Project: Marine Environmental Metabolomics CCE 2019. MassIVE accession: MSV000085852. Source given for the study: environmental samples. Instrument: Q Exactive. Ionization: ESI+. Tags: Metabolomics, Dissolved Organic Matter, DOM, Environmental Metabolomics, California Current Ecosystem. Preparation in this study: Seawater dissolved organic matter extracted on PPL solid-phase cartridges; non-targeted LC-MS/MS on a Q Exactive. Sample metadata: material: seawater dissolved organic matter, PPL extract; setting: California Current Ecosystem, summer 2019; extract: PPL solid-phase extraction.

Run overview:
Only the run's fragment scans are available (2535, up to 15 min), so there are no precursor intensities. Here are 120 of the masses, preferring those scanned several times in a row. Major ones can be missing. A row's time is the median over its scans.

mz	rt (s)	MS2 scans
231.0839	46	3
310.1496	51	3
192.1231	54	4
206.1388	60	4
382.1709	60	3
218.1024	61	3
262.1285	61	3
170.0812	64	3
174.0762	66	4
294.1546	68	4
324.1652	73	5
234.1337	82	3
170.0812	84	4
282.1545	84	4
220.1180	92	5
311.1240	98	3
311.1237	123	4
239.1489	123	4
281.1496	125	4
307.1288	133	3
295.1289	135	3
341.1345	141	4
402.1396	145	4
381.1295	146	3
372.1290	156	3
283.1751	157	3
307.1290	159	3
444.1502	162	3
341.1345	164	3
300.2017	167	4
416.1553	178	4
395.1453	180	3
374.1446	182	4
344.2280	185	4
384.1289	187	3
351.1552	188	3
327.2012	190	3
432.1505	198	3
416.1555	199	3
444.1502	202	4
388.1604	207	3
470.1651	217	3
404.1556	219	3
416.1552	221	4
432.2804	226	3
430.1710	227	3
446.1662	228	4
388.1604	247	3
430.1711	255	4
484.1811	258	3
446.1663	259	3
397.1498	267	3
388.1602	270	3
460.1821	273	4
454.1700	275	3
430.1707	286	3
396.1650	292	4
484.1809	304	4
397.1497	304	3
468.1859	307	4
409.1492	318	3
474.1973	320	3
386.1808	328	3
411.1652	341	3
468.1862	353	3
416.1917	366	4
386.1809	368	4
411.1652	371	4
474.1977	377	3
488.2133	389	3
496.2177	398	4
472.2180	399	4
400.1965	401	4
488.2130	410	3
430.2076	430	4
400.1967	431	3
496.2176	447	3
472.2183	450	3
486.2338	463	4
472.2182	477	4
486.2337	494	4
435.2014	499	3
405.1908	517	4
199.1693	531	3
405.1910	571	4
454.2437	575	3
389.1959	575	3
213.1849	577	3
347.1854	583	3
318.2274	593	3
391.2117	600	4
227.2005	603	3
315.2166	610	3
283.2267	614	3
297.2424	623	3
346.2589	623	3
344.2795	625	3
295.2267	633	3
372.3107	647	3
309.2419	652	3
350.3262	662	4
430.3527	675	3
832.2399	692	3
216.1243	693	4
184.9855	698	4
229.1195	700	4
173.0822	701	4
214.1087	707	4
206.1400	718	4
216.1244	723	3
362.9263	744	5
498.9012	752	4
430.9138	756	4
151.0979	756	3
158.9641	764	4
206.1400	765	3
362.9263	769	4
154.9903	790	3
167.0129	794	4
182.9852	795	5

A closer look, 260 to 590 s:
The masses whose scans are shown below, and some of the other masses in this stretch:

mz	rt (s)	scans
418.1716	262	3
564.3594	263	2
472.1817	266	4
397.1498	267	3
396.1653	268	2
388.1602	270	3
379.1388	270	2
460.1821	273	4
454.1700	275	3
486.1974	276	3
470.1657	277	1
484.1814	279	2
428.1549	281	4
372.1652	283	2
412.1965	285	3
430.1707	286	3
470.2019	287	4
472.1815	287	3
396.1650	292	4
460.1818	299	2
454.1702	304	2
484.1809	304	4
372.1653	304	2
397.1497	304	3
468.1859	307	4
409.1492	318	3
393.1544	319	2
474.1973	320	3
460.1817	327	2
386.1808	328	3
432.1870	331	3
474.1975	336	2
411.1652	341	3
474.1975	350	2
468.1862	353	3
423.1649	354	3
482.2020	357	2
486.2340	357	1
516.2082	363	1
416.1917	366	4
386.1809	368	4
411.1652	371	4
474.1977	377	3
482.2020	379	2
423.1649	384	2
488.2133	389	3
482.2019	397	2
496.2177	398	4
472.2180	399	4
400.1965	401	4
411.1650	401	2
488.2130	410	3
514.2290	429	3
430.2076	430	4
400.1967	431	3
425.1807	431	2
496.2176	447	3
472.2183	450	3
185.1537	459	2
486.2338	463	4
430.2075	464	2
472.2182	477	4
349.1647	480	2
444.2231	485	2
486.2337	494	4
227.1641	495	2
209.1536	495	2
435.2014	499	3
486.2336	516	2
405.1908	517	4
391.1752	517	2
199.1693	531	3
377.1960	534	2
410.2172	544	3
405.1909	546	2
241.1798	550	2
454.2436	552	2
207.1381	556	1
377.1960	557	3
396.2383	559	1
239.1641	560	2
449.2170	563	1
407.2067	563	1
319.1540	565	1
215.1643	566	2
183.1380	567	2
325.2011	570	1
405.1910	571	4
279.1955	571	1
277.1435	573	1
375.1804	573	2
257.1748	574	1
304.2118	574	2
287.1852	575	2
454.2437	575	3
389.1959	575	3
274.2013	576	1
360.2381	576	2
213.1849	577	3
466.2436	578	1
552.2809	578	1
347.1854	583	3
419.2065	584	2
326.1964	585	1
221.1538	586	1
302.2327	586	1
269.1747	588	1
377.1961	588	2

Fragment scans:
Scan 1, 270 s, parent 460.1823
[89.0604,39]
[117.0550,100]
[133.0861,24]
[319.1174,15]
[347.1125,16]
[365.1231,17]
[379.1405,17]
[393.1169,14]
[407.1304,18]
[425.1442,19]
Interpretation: C20H30NO11+; most likely C20H26O11 as [M+NH4]+. No structure assigned. Confidence 0.76.

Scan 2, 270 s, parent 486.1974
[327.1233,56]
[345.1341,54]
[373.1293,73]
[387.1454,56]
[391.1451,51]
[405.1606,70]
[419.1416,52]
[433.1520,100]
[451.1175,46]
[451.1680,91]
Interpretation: Ion formula C22H32NO11+; adduct and structure open.

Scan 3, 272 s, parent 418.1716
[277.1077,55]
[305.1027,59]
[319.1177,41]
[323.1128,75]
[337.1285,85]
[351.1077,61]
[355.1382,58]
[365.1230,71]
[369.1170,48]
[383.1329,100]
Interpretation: C18H28NO10+; most likely C18H24O10 as [M+NH4]+. No structure assigned. Confidence 0.94.

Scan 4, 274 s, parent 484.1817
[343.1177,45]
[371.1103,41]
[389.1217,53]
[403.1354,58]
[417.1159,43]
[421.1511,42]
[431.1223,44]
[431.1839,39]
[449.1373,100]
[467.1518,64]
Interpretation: C22H30NO11+; most likely C22H26O11 as [M+NH4]+. No structure assigned.

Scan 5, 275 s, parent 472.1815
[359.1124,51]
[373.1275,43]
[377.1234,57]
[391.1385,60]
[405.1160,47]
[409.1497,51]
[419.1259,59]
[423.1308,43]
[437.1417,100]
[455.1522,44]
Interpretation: Ion formula C21H30NO11+; adduct and structure open. Confidence 1.00.

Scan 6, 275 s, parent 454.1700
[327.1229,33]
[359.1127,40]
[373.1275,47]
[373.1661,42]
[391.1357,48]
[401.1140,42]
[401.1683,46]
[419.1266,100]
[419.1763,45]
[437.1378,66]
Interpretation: Best ion formula, uncertain: C21H28NO10+. This scan alone may not settle the call.

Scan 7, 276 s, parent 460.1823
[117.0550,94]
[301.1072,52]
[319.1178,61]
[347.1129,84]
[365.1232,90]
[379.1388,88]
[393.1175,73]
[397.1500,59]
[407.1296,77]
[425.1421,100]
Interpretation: C20H30NO11+; most likely C20H26O11 as [M+NH4]+. No structure assigned. Confidence 0.73.

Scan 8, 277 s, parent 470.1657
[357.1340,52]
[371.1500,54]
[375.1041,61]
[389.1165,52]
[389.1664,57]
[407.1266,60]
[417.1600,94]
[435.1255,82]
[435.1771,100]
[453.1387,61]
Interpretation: Best ion formula, uncertain: C21H28NO11+. This ion alone may not settle the call.

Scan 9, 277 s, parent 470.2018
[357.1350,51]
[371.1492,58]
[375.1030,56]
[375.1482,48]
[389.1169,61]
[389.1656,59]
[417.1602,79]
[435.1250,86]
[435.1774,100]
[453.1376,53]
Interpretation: Ion formula C22H32NO10+; adduct and structure open.

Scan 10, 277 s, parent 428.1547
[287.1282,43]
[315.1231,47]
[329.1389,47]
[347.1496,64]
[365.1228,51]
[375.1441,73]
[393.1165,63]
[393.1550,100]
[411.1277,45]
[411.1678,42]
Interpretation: C19H26NO10+; most likely C19H22O10 as [M+NH4]+. No structure assigned.

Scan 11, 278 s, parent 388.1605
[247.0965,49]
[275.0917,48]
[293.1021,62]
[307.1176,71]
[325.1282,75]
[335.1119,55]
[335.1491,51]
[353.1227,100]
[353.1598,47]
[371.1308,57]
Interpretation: C17H26NO9+; most likely C17H22O9 as [M+NH4]+. No structure assigned. Confidence 0.99. Likely class: Prenol lipids.

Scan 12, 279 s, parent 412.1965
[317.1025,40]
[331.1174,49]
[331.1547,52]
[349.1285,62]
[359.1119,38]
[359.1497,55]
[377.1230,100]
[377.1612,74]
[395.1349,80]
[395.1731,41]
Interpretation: Ion formula C20H30NO8+; adduct and structure open. Confidence 0.99.

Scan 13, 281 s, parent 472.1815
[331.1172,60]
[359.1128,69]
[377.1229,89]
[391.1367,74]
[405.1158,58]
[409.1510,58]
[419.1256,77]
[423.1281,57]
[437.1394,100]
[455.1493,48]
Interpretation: C21H30NO11+; most likely C21H26O11 as [M+NH4]+. No structure assigned.

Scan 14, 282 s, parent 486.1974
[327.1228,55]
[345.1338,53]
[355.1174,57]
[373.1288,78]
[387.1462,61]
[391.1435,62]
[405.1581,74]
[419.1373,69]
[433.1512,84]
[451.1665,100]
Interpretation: C22H32NO11+; most likely C22H28O11 as [M+NH4]+. No structure assigned.

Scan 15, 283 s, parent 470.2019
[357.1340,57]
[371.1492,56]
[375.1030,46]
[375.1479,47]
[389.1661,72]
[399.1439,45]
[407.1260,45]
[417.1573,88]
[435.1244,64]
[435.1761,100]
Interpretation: C22H32NO10+; most likely C22H28O10 as [M+NH4]+. No structure assigned.

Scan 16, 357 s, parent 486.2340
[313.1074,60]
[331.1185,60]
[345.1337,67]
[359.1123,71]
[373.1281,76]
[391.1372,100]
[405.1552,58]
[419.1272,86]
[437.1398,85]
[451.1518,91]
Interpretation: Probably not a sample metabolite as such: calcium adduct ion, CaC18H39N4O7Na+. Confidence 0.67.

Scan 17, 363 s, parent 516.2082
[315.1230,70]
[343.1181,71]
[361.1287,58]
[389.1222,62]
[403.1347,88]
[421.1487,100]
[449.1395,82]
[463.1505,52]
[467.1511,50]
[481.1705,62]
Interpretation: Best ion formula, uncertain: C23H34NO12+.

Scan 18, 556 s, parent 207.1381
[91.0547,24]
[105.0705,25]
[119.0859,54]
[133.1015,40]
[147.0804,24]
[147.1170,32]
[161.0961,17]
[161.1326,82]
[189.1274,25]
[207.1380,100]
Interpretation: Ion formula C13H19O2+; adduct and structure open. Confidence 1.00.

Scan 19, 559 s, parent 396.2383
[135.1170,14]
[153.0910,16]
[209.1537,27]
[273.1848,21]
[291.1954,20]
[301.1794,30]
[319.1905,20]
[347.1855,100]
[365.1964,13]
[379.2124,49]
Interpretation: C21H34NO6+; most likely C21H30O6 as [M+NH4]+. No structure assigned. Confidence 1.00.

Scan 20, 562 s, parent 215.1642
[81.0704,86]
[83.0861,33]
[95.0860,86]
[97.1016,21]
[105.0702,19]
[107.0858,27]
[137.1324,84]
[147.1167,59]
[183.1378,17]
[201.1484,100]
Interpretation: C12H23O3+; most likely C12H22O3 as [M+H]+. No structure assigned. Confidence 1.00.

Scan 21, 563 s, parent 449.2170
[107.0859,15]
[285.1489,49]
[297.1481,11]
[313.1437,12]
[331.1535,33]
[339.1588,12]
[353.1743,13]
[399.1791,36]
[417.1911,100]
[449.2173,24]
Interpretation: C24H33O8+; most likely C24H32O8 as [M+H]+. No structure assigned. Confidence 0.93.

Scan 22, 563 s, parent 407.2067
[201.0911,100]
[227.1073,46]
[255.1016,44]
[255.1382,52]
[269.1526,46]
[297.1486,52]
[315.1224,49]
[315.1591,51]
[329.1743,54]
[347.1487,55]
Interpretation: C22H31O7+; most likely C22H30O7 as [M+H]+. No structure assigned. Confidence 0.92.

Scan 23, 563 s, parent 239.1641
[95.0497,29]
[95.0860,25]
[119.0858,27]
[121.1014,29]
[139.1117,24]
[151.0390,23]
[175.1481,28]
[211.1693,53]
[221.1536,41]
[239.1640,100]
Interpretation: Ion formula C14H23O3+; adduct and structure open. Confidence 0.99.

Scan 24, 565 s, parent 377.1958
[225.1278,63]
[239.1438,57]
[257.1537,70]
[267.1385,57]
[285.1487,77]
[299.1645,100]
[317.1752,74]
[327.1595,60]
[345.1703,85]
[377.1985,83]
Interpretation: Ion formula C21H29O6+; adduct and structure open. Confidence 1.00.

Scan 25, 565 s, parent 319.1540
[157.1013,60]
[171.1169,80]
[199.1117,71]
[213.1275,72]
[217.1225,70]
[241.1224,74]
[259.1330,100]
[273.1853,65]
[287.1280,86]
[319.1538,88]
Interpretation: Ion formula C18H23O5+; adduct and structure open. Confidence 1.00.

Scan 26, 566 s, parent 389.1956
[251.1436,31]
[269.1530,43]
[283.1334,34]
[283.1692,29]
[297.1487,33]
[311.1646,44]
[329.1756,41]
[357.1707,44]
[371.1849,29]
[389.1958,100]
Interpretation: Ion formula C22H29O6+; adduct and structure open. Confidence 1.00.

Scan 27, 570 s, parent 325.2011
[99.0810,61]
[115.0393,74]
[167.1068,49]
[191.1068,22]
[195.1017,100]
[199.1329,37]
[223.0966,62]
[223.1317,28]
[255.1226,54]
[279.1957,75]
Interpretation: Ion formula C18H29O5+; adduct and structure open. Confidence 1.00.

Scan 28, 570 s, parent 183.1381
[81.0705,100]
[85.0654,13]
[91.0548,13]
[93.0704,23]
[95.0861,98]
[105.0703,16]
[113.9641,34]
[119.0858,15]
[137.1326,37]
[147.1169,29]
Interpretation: Ion formula C11H19O2+; adduct and structure open. Confidence 1.00.

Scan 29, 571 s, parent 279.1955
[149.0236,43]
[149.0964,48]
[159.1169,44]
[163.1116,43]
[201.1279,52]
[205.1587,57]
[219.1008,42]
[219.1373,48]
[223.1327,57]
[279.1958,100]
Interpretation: Ion formula C17H27O3+; adduct and structure open. Confidence 0.98.

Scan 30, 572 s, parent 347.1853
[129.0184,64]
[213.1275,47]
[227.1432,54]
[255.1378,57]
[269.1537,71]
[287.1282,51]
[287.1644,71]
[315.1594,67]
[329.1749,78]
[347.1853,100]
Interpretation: Ion formula C20H27O5+; adduct and structure open. Confidence 1.00.

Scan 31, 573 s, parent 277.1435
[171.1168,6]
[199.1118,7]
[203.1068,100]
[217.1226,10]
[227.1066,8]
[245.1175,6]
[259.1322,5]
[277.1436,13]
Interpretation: Ion formula C16H21O4+; adduct and structure open. Confidence 1.00.

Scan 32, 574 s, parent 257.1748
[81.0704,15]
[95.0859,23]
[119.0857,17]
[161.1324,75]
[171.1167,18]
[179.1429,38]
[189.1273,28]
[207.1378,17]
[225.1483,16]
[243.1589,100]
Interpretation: Tentatively the lipid FA 13:2;O2 methyl ester (C14H24O4, [M+H]+). Confidence 0.56.

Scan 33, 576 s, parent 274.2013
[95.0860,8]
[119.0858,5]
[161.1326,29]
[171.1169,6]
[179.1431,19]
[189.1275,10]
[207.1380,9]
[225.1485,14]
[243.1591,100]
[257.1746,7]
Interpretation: Elutes with scan 32, and the two masses fit one molecule, C14H24O4, as [M+H]+ there and [M+NH4]+ here. So this ion is probably C14H28NO4+.

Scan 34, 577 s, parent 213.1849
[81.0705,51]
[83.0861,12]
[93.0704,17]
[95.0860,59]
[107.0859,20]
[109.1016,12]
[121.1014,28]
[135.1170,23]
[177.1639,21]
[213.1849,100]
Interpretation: C13H25O2+; most likely C13H24O2 as [M+H]+. No structure assigned. Confidence 0.90.

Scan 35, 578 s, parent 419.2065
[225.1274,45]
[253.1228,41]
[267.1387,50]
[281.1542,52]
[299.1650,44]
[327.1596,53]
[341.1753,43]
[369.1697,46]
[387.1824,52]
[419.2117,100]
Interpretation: Ion formula C23H31O7+; adduct and structure open. Confidence 1.00.

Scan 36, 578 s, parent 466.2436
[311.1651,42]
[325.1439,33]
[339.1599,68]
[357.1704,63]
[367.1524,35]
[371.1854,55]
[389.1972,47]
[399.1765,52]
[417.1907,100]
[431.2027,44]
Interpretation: C24H36NO8+; most likely C24H32O8 as [M+NH4]+. No structure assigned. Confidence 0.96.

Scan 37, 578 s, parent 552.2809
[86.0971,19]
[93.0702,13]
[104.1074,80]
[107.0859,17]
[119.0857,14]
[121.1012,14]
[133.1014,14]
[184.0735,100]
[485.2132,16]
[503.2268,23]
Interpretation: Tentative formulas, best first: C28H42NO10+, score 0.64. Fragments with one fitting formula: 133.1014 C10H13+, 121.1012 C9H13+, 107.0859 C8H11+, 104.1074 C5H14NO+, 86.0971 C5H12N+.

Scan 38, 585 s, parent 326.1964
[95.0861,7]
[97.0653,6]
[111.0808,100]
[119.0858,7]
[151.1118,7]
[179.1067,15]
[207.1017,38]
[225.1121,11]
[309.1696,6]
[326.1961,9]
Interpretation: Best ion formula, uncertain: C17H28NO5+. Confidence 0.88.

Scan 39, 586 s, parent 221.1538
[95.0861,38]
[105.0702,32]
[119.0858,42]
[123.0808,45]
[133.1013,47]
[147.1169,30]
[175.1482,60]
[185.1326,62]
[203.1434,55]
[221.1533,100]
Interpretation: Ion formula C14H21O2+; adduct and structure open. Confidence 1.00.

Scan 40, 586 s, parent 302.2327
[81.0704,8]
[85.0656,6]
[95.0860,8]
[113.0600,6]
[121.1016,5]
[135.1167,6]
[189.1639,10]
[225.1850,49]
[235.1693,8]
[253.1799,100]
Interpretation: Ion formula C16H32NO4+; adduct and structure open. Confidence 1.00.

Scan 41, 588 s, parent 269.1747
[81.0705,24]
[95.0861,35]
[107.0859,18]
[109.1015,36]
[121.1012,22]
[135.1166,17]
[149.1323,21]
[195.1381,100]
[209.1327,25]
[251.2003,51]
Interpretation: Ion formula C15H25O4+; adduct and structure open. Confidence 0.99.

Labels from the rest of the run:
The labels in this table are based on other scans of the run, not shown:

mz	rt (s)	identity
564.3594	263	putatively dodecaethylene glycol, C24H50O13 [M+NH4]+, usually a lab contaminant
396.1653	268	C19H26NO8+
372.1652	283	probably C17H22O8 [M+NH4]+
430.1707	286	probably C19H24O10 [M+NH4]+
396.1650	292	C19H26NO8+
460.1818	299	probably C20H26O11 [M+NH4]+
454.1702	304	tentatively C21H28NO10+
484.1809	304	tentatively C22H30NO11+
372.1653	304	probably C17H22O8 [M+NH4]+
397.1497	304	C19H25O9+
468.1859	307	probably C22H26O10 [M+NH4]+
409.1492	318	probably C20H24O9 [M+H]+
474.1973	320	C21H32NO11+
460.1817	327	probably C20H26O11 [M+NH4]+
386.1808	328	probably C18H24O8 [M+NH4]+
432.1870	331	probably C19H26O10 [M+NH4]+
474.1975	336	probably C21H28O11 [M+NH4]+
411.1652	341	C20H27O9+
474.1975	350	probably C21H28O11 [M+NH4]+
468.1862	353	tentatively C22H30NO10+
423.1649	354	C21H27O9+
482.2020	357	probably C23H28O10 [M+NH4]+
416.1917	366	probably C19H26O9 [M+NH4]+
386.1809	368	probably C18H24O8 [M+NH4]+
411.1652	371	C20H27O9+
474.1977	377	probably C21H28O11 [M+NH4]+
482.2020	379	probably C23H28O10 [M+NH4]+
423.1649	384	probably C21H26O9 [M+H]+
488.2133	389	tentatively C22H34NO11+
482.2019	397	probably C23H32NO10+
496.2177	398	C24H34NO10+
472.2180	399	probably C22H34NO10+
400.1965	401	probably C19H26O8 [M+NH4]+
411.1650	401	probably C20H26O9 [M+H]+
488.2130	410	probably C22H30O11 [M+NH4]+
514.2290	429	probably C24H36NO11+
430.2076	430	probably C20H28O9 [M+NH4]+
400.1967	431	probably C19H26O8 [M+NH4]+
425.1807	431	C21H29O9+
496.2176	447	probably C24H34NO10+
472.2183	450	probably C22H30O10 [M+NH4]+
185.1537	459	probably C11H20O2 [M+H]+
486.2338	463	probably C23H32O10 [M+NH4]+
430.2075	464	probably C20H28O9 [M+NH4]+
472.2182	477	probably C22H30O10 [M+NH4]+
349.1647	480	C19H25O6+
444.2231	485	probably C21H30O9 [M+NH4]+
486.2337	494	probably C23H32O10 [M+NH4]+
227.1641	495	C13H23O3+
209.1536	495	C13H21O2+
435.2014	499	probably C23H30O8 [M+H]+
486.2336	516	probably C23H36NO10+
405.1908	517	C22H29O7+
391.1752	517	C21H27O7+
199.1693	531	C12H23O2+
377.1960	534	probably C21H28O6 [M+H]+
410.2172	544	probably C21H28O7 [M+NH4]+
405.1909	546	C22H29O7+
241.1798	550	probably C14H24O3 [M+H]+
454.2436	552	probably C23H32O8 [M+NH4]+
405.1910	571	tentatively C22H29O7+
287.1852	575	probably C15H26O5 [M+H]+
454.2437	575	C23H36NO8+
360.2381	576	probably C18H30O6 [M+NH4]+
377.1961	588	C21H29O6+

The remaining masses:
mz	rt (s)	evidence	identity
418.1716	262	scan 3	probably C18H24O10 [M+NH4]+
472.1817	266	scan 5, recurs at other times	C21H30NO11+ (perhaps background, or a peak's tail)
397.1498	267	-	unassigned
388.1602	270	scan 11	probably C17H22O9 [M+NH4]+
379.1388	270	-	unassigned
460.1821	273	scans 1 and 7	probably C20H26O11 [M+NH4]+
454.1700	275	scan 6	tentatively C21H28NO10+
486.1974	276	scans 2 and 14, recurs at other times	probably C22H28O11 [M+NH4]+ (perhaps background, or a peak's tail)
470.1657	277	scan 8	tentatively C21H28NO11+
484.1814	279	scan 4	probably C22H26O11 [M+NH4]+
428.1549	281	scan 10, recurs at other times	probably C19H22O10 [M+NH4]+ (perhaps background, or a peak's tail)
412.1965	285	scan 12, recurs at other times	C20H30NO8+ (perhaps background, or a peak's tail)
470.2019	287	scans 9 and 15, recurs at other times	probably C22H28O10 [M+NH4]+ (perhaps background, or a peak's tail)
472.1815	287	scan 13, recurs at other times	probably C21H26O11 [M+NH4]+ (perhaps background, or a peak's tail)
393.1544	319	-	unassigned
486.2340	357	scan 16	probably a calcium adduct ion
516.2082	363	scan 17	tentatively C23H34NO12+
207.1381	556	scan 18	C13H19O2+
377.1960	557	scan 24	C21H29O6+
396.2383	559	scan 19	probably C21H30O6 [M+NH4]+
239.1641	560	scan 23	C14H23O3+
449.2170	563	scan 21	probably C24H32O8 [M+H]+
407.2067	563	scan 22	probably C22H30O7 [M+H]+
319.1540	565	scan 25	C18H23O5+
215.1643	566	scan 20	probably C12H22O3 [M+H]+
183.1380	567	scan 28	C11H19O2+
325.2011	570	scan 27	C18H29O5+
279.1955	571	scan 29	C17H27O3+
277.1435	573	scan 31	C16H21O4+
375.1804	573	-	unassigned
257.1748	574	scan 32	tentatively FA 13:2;O2 methyl ester, C14H24O4 [M+H]+
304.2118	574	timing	probably [M+NH4]+ of the molecule that gives 287.1852 (C15H26O5)
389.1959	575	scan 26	C22H29O6+
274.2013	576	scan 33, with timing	probably [M+NH4]+ of the molecule that gives 257.1748 (tentatively FA 13:2;O2 methyl ester)
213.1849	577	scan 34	probably C13H24O2 [M+H]+
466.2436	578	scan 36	probably C24H32O8 [M+NH4]+
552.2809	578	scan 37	unassigned
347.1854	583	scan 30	C20H27O5+
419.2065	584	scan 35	C23H31O7+
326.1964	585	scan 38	tentatively C17H28NO5+
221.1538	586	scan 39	C14H21O2+
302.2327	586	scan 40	C16H32NO4+
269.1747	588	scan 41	C15H25O4+

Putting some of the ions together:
- At 574 s, 2 masses probably come from one molecule, tentatively FA 13:2;O2 methyl ester (C14H24O4): 257.1748 [M+H]+ and 274.2013 [M+NH4]+.
- At 575 s, 2 masses probably come from one molecule, C15H26O5: 287.1852 [M+H]+ and 304.2118 [M+NH4]+.